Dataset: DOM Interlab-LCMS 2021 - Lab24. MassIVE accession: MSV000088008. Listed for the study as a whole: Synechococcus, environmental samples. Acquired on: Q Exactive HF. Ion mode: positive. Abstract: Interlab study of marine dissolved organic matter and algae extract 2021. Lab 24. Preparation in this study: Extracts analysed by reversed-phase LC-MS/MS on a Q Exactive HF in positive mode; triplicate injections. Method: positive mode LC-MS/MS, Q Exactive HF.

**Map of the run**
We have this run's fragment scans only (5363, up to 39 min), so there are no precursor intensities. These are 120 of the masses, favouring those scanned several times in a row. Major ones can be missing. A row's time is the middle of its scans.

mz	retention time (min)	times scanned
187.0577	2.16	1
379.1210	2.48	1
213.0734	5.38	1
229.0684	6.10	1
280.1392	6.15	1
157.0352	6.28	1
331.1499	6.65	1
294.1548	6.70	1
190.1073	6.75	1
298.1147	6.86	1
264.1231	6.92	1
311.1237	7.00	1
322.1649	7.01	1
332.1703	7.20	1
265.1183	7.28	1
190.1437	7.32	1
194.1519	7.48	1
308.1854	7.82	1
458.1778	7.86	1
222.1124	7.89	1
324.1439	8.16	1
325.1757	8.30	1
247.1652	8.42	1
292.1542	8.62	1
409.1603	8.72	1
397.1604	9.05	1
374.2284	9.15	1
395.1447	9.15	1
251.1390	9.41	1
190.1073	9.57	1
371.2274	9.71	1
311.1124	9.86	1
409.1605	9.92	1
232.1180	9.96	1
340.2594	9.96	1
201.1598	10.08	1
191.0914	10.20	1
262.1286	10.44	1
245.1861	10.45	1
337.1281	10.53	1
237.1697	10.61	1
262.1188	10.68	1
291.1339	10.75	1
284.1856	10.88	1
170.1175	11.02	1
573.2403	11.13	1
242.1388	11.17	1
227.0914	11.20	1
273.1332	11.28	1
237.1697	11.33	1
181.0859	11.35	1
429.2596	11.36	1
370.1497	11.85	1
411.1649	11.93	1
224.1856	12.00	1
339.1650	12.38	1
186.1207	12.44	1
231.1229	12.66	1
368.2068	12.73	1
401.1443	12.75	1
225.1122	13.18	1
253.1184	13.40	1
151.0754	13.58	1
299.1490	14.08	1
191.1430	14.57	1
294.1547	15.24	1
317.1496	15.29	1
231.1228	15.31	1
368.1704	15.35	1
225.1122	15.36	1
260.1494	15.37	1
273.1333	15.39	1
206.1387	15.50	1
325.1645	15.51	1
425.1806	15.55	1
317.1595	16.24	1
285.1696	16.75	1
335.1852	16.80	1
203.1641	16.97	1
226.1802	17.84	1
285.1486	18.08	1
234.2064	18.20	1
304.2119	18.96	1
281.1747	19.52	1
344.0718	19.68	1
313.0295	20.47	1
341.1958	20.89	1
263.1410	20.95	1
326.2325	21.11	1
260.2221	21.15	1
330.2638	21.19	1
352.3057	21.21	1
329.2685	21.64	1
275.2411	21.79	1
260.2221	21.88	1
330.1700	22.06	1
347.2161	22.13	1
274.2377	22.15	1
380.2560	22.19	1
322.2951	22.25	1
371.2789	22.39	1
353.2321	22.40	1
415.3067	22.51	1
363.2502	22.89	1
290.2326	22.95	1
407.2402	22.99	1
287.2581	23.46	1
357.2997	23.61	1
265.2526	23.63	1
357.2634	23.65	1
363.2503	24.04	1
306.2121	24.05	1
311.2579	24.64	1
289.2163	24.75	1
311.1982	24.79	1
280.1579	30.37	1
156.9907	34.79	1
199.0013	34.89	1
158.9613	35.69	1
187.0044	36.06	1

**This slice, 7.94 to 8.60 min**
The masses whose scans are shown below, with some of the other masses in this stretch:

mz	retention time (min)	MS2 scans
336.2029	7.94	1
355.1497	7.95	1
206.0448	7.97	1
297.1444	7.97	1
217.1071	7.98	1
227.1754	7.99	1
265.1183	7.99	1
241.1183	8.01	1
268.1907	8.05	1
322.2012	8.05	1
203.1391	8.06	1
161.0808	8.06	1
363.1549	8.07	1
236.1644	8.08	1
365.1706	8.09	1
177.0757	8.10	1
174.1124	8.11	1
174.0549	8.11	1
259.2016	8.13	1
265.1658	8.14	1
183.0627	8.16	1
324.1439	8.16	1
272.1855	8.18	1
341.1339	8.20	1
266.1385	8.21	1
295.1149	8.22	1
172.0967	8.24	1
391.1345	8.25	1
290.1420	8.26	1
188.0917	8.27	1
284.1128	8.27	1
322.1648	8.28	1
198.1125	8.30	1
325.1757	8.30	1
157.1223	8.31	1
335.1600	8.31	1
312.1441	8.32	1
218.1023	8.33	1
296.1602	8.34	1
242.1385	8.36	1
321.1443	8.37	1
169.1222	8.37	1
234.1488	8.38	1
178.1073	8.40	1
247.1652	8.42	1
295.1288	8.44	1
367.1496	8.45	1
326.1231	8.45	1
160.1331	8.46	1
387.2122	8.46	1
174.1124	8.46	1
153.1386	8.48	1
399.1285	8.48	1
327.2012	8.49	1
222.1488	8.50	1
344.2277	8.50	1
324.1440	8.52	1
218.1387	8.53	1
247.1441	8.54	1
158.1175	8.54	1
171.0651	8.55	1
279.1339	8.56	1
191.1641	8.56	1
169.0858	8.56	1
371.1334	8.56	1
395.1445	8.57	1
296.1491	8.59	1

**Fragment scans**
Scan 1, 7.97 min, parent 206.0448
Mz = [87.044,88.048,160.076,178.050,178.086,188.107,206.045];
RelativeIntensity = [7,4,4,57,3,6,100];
Tentative composition C10H8NO4+. The call may need more than this one scan. Estimated probability 0.84.
Chance of each structure for C10H7NO4 [M+H]+:
xanthurenic acid, O=C(O)c1cc(O)c2cccc(O)c2n1, p=0.42
6-hydroxykynurenic acid, O=C(O)c1cc(=O)c2cc(O)ccc2[nH]1, p=0.03
none of these, p=0.55
Assigned peaks:
178.050 C9H8NO3+ loss of CO
206.045 precursor

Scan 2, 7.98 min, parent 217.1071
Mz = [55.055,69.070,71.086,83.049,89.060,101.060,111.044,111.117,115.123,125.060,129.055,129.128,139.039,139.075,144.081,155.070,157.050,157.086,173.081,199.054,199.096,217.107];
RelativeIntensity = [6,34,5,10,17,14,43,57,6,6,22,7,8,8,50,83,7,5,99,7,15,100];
Tentative composition C10H17O5+. Estimated probability 0.61.
Assigned peaks:
55.055 C4H7+ loss of C6H10O5
69.070 C5H9+ loss of C5H8O5
71.086 C5H11+ loss of C5H6O5
83.049 C5H7O+ loss of C5H10O4
89.060 C4H9O2+ loss of C6H8O3
101.060 C5H9O2+ loss of C5H8O3
111.044 C6H7O2+ loss of C4H10O3
111.117 C8H15+ loss of C2H2O5
125.060 C7H9O2+ loss of C3H8O3
129.055 C6H9O3+ loss of C4H8O2
129.128 C8H17O+ loss of C2O4
139.039 C7H7O3+
139.075 C8H11O2+ loss of C2H6O3
155.070 C8H11O3+ loss of C2H6O2
157.050 C7H9O4+ loss of C3H8O
157.086 C8H13O3+ loss of C2H4O2
173.081 C8H13O4+ loss of C2H4O
199.096 C10H15O4+ loss of H2O
217.107 precursor

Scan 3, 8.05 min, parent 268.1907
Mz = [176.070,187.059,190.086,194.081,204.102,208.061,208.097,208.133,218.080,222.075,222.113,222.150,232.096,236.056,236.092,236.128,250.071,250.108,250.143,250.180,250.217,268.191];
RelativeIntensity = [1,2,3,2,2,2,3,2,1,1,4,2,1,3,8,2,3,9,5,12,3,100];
Tentative composition C15H26NO3+.

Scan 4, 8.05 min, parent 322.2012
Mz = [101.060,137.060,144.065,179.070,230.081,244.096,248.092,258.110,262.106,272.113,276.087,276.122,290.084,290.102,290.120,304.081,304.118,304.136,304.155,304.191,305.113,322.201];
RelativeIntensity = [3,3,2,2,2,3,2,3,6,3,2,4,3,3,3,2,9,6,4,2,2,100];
Tentative composition C18H28NO4+. The call may need more than this one scan.

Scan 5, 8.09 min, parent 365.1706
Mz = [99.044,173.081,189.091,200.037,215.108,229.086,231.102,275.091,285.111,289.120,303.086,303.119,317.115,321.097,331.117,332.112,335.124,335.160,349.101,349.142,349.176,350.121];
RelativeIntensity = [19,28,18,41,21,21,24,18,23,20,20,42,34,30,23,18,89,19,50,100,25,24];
Likely calcium adduct ion: CaC12H32NO7Na+. Estimated probability 0.63.

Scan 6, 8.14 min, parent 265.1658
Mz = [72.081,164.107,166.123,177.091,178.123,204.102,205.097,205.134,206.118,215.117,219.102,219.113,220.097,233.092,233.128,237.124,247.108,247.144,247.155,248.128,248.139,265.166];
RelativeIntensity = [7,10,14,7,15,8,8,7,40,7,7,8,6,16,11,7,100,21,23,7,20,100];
Precursor loses NH3 to 248.139, H2O to 247.155. Low-mass fragments fit 166.123 C10H16NO+, 164.107 C10H14NO+, 72.081 C4H10N+. No formula scored well. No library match.

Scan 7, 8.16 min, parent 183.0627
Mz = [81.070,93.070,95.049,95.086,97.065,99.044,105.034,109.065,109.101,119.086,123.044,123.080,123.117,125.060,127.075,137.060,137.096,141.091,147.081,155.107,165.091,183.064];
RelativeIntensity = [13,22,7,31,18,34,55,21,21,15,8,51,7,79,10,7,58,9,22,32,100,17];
Tentative composition C7H12NaO4+. This ion alone may not settle the call.

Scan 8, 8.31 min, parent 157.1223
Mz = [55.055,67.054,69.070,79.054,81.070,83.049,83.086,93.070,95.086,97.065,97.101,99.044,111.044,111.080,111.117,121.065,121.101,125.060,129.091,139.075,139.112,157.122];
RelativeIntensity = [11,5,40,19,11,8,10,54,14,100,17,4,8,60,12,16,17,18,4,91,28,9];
C9H17O2+; most likely C9H16O2 as [M+H]+. No structure assigned. Estimated probability 0.98.
Assigned peaks:
55.055 C4H7+ loss of C5H10O2
67.054 C5H7+ loss of C4H10O2
69.070 C5H9+ loss of C4H8O2
79.054 C6H7+
81.070 C6H9+ loss of C3H8O2
83.049 C5H7O+ loss of C4H10O
83.086 C6H11+ loss of C3H6O2
93.070 C7H9+
95.086 C7H11+ loss of C2H6O2
97.065 C6H9O+ loss of C3H8O
97.101 C7H13+ loss of C2H4O2
99.044 C5H7O2+ loss of C4H10
111.080 C7H11O+ loss of C2H6O
111.117 C8H15+ loss of CH2O2
121.101 C9H13+ loss of 2 H2O
129.091 C7H13O2+ loss of C2H4
139.112 C9H15O+ loss of H2O
157.122 precursor

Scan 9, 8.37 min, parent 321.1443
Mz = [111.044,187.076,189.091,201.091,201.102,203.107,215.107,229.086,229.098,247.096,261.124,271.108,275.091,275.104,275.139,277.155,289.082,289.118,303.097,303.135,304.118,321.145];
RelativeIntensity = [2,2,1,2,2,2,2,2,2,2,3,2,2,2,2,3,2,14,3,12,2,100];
The ion is C16H21N2O5+. Estimated probability 0.99.
Assigned peaks:
111.044 C6H7O2+
187.076 C12H11O2+ loss of C4H10N2O3
189.091 C12H13O2+ loss of C4H8N2O3
201.091 C13H13O2+ loss of C3H8N2O3
201.102 C12H13N2O+ loss of C4H8O4
203.107 C13H15O2+ loss of C3H6N2O3
215.107 C14H15O2+ loss of C2H6N2O3
229.086 C14H13O3+ loss of C2H8N2O2
229.098 C13H13N2O2+ loss of C3H8O3
247.096 C14H15O4+ loss of C2H6N2O
261.124 C14H17N2O3+ loss of C2H4O2
271.108 C15H15N2O3+
275.091 C15H15O5+ loss of CH6N2
275.139 C15H19N2O3+ loss of CH2O2
277.155 C15H21N2O3+ loss of CO2
289.118 C15H17N2O4+ loss of CH4O
304.118 C16H18NO5+ loss of NH3
321.145 precursor

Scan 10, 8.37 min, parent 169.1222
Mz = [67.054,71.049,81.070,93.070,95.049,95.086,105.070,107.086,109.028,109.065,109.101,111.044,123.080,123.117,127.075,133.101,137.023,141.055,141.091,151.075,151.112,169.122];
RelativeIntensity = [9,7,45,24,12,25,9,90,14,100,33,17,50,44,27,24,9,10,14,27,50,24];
The ion is C10H17O2+. Estimated probability 1.00.
Assigned peaks:
67.054 C5H7+ loss of C5H10O2
71.049 C4H7O+ loss of C6H10O
81.070 C6H9+ loss of C4H8O2
93.070 C7H9+ loss of C3H8O2
95.049 C6H7O+ loss of C4H10O
95.086 C7H11+ loss of C3H6O2
105.070 C8H9+
107.086 C8H11+ loss of C2H6O2
109.065 C7H9O+ loss of C3H8O
109.101 C8H13+ loss of C2H4O2
111.044 C6H7O2+ loss of C4H10
123.080 C8H11O+ loss of C2H6O
123.117 C9H15+ loss of CH2O2
127.075 C7H11O2+ loss of C3H6
133.101 C10H13+ loss of 2 H2O
141.091 C8H13O2+ loss of C2H4
151.112 C10H15O+ loss of H2O
169.122 precursor

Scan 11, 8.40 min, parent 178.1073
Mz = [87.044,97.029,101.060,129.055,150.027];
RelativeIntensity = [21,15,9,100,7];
C7H16NO4+; most likely C7H12O4 as [M+NH4]+. No structure assigned. Estimated probability 0.99.
Assigned peaks:
87.044 C4H7O2+ loss of C3H9NO2
97.029 C5H5O2+
101.060 C5H9O2+ loss of C2H7NO2
129.055 C6H9O3+

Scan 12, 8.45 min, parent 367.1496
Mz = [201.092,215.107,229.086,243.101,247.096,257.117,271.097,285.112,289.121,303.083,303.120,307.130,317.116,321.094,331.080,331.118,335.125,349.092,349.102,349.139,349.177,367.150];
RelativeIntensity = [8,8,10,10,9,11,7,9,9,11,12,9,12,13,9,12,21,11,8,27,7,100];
The ion is C17H23N2O7+. This ion alone may not settle the call. Estimated probability 0.92.
Assigned peaks:
201.092 C13H13O2+ loss of C4H10N2O5
215.107 C14H15O2+ loss of C3H8N2O5
229.086 C14H13O3+ loss of C3H10N2O4
243.101 C15H15O3+ loss of C2H8N2O4
247.096 C14H15O4+ loss of C3H8N2O3
257.117 C16H17O3+ loss of CH6N2O4
271.097 C16H15O4+
303.120 C12H19N2O7+ loss of C5H4
307.130 C15H19N2O5+ loss of C2H4O2
335.125 C16H19N2O6+ loss of CH4O
349.139 C17H21N2O6+ loss of H2O
367.150 precursor

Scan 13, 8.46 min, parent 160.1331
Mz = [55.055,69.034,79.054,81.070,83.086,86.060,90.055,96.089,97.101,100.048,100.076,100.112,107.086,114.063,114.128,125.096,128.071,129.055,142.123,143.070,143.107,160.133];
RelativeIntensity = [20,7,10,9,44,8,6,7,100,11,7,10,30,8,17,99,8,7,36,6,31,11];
The ion is C8H18NO2+. Estimated probability 1.00.
Assigned peaks:
55.055 C4H7+ loss of C4H11NO2
69.034 C4H5O+
79.054 C6H7+
81.070 C6H9+
83.086 C6H11+ loss of C2H7NO2
86.060 C4H8NO+ loss of C4H10O
90.055 C3H8NO2+ loss of C5H10
97.101 C7H13+ loss of CH5NO2
100.076 C5H10NO+ loss of C3H8O
100.112 C6H14N+ loss of C2H4O2
107.086 C8H11+ loss of 2 H2O + NH3
114.128 C7H16N+ loss of CH2O2
125.096 C8H13O+ loss of H2O + NH3
142.123 C8H16NO+ loss of H2O
143.107 C8H15O2+ loss of NH3
160.133 precursor

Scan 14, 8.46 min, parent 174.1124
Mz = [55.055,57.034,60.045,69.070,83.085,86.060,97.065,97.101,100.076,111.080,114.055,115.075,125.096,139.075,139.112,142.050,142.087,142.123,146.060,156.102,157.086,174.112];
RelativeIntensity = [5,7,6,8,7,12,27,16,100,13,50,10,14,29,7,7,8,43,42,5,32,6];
The ion is C8H16NO3+. Estimated probability 0.99.
Assigned peaks:
55.055 C4H7+ loss of C4H9NO3
57.034 C3H5O+ loss of C5H11NO2
60.045 C2H6NO+ loss of C6H10O2
69.070 C5H9+ loss of C3H7NO3
83.085 C6H11+ loss of C2H5NO3
86.060 C4H8NO+ loss of C4H8O2
97.065 C6H9O+ loss of C2H7NO2
97.101 C7H13+ loss of CH3NO3
100.076 C5H10NO+ loss of C3H6O2
111.080 C7H11O+ loss of CH5NO2
114.055 C5H8NO2+ loss of C3H8O
115.075 C6H11O2+ loss of C2H5NO
139.075 C8H11O2+ loss of H2O + NH3
142.087 C7H12NO2+ loss of CH4O
156.102 C8H14NO2+ loss of H2O
157.086 C8H13O3+ loss of NH3
174.112 precursor

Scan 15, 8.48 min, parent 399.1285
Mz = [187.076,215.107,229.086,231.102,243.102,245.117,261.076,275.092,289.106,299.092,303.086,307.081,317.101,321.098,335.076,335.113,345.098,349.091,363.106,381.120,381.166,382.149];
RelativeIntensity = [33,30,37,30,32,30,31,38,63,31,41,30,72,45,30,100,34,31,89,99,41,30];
C18H23O10+; most likely C18H22O10 as [M+H]+. No structure assigned. Estimated probability 0.94.
Assigned peaks:
187.076 C12H11O2+
215.107 C14H15O2+ loss of C4H8O8
229.086 C14H13O3+ loss of C4H10O7
231.102 C14H15O3+ loss of C4H8O7
243.102 C15H15O3+ loss of C3H8O7
245.117 C15H17O3+ loss of C3H6O7
261.076 C14H13O5+ loss of C4H10O5
275.092 C15H15O5+ loss of C3H8O5
299.092 C17H15O5+
303.086 C16H15O6+
307.081 C15H15O7+ loss of C3H8O3
317.101 C17H17O6+
321.098 C16H17O7+ loss of C2H6O3
335.076 C16H15O8+
335.113 C17H19O7+ loss of CH2O2 + H2O
345.098 C18H17O7+ loss of 3 H2O

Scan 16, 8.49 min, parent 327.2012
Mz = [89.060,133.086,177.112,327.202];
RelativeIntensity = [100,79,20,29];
The ion is C14H31O8+. Estimated probability 1.00.
Assigned peaks:
89.060 C4H9O2+
133.086 C6H13O3+ loss of C8H18O5
177.112 C8H17O4+ loss of C6H14O4
327.202 precursor

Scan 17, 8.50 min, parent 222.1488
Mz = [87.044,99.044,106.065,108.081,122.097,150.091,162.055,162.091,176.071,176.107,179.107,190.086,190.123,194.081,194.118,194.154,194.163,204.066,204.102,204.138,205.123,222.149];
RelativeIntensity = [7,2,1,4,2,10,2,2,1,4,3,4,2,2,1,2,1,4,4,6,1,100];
The ion is C13H20NO2+. Estimated probability 0.99.
Assigned peaks:
87.044 C4H7O2+ loss of C9H13N
99.044 C5H7O2+ loss of C8H13N
106.065 C7H8N+ loss of C6H12O2
108.081 C7H10N+ loss of C6H10O2
122.097 C8H12N+ loss of C5H8O2
150.091 C9H12NO+ loss of C4H8O
162.091 C10H12NO+ loss of C3H8O
176.107 C11H14NO+ loss of C2H6O
179.107 C11H15O2+ loss of C2H5N
190.123 C12H16NO+ loss of CH4O
194.118 C11H16NO2+ loss of C2H4
194.154 C12H20NO+ loss of CO
204.138 C13H18NO+ loss of H2O
205.123 C13H17O2+ loss of NH3
222.149 precursor

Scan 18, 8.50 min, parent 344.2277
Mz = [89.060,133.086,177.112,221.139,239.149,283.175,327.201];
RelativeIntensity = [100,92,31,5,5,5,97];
heptaethylene glycol, OCCOCCOCCOCCOCCOCCOCCO; C14H30O8, [M+NH4]+. No standard was run. Estimated probability 0.95.
Chance of each structure for C14H30O8 [M+NH4]+:
heptaethylene glycol, OCCOCCOCCOCCOCCOCCOCCO, p=0.95
none of these, p=0.05
Assigned peaks:
89.060 C4H9O2+ (piece *CCOCCO)
133.086 C6H13O3+ (piece *CCOCCOCCO)
177.112 C8H17O4+ (piece *CCOCCOCCOCCO)
239.149 C10H23O6+ (piece *OCCOCCOCCOCCOCCO)
283.175 C12H27O7+ (piece *OCCOCCOCCOCCOCCOCCO)
327.201 C14H31O8+ loss of NH3

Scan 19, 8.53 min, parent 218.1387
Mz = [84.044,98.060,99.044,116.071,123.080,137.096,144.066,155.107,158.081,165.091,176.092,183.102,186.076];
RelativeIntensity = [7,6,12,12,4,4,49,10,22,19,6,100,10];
The ion is C10H20NO4+. Estimated probability 1.00.
Assigned peaks:
99.044 C5H7O2+ loss of C5H13NO2
123.080 C8H11O+
137.096 C9H13O+
155.107 C9H15O2+ loss of CH5NO2
158.081 C7H12NO3+ loss of C3H8O
165.091 C10H13O2+ loss of 2 H2O + NH3
176.092 C7H14NO4+ loss of C3H6
183.102 C10H15O3+ loss of H2O + NH3

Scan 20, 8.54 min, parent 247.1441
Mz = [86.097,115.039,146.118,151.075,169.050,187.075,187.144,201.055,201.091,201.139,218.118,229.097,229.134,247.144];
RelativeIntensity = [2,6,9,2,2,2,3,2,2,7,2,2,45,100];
The ion is C14H19N2O2+. Estimated probability 0.99.
Assigned peaks:
86.097 C5H12N+ loss of C9H7NO2
151.075 C9H11O2+ loss of C5H8N2
187.075 C12H11O2+ loss of C2H8N2
201.091 C13H13O2+ loss of CH6N2
201.139 C13H17N2+ loss of CH2O2
218.118 C13H16NO2+ loss of CH3N
229.134 C14H17N2O+ loss of H2O
247.144 precursor

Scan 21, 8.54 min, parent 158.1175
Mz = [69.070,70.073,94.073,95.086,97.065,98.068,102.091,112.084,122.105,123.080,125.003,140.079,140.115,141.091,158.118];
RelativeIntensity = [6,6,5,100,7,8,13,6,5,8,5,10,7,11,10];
C8H16NO2+; most likely C8H12O2 as [M+NH4]+. No structure assigned. Estimated probability 0.99.
Assigned peaks:
69.070 C5H9+ loss of C3H7NO2
95.086 C7H11+ loss of CH5NO2
97.065 C6H9O+ loss of C2H7NO
123.080 C8H11O+ loss of H2O + NH3
141.091 C8H13O2+ loss of NH3
158.118 precursor

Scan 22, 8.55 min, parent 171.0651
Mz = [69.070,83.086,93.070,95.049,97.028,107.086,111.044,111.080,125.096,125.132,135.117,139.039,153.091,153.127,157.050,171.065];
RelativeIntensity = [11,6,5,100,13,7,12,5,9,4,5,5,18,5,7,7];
C8H11O4+; most likely C8H10O4 as [M+H]+. No structure assigned. Estimated probability 0.85.
Assigned peaks:
69.070 C5H9+ loss of C3H2O4
83.086 C6H11+ loss of C2O4
93.070 C7H9+ loss of CH2O4
95.049 C6H7O+ loss of C2H4O3
97.028 C5H5O2+ loss of C3H6O2
111.044 C6H7O2+ loss of C2H4O2
139.039 C7H7O3+ loss of CH4O
157.050 C7H9O4+ loss of CH2
171.065 precursor

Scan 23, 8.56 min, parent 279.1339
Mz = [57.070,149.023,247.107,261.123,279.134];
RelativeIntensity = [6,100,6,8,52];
The ion is C14H19N2O4+. Estimated probability 0.99.
Assigned peaks:
57.070 C4H9+
149.023 C8H5O3+ loss of C6H14N2O
247.107 C13H15N2O3+ loss of CH4O
261.123 C14H17N2O3+ loss of H2O
279.134 precursor

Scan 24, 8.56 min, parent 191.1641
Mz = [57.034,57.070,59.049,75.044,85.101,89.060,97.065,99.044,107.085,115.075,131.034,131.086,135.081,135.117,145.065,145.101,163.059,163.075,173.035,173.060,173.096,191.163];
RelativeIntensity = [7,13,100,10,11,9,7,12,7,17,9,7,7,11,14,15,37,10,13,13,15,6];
Tentative composition C10H23O3+.

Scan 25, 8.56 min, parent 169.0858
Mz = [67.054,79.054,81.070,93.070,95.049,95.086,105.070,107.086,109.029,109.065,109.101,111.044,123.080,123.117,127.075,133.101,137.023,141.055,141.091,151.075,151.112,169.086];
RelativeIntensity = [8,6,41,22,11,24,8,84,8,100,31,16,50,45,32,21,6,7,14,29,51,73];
Precursor loses H2O to 151.075, C2H2O to 127.075, CH2O2 to 123.080, C2H4O2 to 109.065. Low-mass fragments fit 151.075 C9H11O2+, 141.091 C8H13O2+, 141.055 C7H9O3+, 127.075 C7H11O2+, 123.080 C8H11O+, 111.044 C6H7O2+, 109.101 C8H13+, 109.065 C7H9O+, 109.029 C6H5O2+, 107.086 C8H11+, 105.070 C8H9+, 95.086 C7H11+, 95.049 C6H7O+, 93.070 C7H9+, 81.070 C6H9+, 79.054 C6H7+, 67.054 C5H7+. No formula scored well. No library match.

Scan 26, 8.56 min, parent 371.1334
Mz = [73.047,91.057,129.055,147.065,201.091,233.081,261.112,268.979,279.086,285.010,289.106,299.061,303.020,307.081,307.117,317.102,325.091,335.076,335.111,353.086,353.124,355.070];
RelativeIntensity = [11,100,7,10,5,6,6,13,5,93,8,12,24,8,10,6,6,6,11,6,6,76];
Reads as siloxane background ion. Estimated probability 0.95.

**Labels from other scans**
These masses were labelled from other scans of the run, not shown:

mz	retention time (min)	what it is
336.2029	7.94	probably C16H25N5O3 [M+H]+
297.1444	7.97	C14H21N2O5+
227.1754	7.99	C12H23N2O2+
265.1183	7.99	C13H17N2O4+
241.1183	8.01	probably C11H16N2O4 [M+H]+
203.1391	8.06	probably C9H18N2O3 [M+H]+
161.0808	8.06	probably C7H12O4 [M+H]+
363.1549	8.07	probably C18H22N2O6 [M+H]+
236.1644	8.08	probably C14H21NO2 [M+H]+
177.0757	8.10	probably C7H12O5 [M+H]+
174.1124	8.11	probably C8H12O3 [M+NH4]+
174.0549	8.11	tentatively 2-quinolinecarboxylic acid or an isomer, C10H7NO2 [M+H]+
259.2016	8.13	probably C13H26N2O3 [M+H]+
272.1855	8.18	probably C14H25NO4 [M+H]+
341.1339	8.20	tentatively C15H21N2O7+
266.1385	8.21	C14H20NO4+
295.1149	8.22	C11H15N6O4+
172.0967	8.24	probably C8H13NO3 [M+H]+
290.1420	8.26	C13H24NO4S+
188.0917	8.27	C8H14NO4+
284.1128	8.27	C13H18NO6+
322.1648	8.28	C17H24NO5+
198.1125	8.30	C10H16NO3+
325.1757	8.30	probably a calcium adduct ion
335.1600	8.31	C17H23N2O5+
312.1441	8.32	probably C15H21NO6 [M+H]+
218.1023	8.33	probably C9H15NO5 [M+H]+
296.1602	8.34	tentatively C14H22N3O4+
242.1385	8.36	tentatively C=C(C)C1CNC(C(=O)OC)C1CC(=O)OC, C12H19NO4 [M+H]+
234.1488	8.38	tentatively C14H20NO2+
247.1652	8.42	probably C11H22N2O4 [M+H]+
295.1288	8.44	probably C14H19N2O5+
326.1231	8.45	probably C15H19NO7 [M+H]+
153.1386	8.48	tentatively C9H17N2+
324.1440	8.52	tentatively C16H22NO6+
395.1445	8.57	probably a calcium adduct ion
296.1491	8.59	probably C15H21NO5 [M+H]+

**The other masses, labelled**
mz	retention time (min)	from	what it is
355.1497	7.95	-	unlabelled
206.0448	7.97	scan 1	tentatively C10H8NO4+
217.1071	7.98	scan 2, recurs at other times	tentatively C10H17O5+ (perhaps background, or a peak's tail)
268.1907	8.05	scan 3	tentatively C15H26NO3+
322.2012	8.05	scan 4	tentatively C18H28NO4+
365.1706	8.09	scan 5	probably a calcium adduct ion
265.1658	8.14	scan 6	unlabelled
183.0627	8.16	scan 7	tentatively C7H12NaO4+
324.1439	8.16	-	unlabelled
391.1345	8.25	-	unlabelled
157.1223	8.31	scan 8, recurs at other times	probably C9H16O2 [M+H]+ (perhaps background, or a peak's tail)
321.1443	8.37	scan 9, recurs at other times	C16H21N2O5+ (perhaps background, or a peak's tail)
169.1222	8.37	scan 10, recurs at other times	C10H17O2+ (perhaps background, or a peak's tail)
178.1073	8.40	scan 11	probably C7H12O4 [M+NH4]+
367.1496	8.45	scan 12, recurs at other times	probably C17H23N2O7+ (perhaps background, or a peak's tail)
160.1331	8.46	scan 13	C8H18NO2+
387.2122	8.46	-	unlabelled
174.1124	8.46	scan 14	C8H16NO3+
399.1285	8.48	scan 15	probably C18H22O10 [M+H]+
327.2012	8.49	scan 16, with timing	probably [M+H]+ of the molecule that gives 344.2277 (heptaethylene glycol), usually a lab contaminant
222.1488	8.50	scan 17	C13H20NO2+
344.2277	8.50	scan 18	heptaethylene glycol, C14H30O8 [M+NH4]+, usually a lab contaminant
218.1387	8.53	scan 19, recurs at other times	C10H20NO4+ (perhaps background, or a peak's tail)
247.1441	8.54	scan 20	C14H19N2O2+
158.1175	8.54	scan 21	probably C8H12O2 [M+NH4]+
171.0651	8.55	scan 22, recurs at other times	probably C8H10O4 [M+H]+ (perhaps background, or a peak's tail)
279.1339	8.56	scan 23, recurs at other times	C14H19N2O4+ (perhaps background, or a peak's tail)
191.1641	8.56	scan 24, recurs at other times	tentatively C10H23O3+ (perhaps background, or a peak's tail)
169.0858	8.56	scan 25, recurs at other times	unlabelled (perhaps background, or a peak's tail)
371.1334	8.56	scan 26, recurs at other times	probably a siloxane background ion (perhaps background, or a peak's tail)

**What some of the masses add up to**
- At 8.50 min, 2 masses probably come from one molecule, heptaethylene glycol (C14H30O8), usually a lab contaminant: 344.2277 [M+NH4]+ and 327.2012 [M+H]+.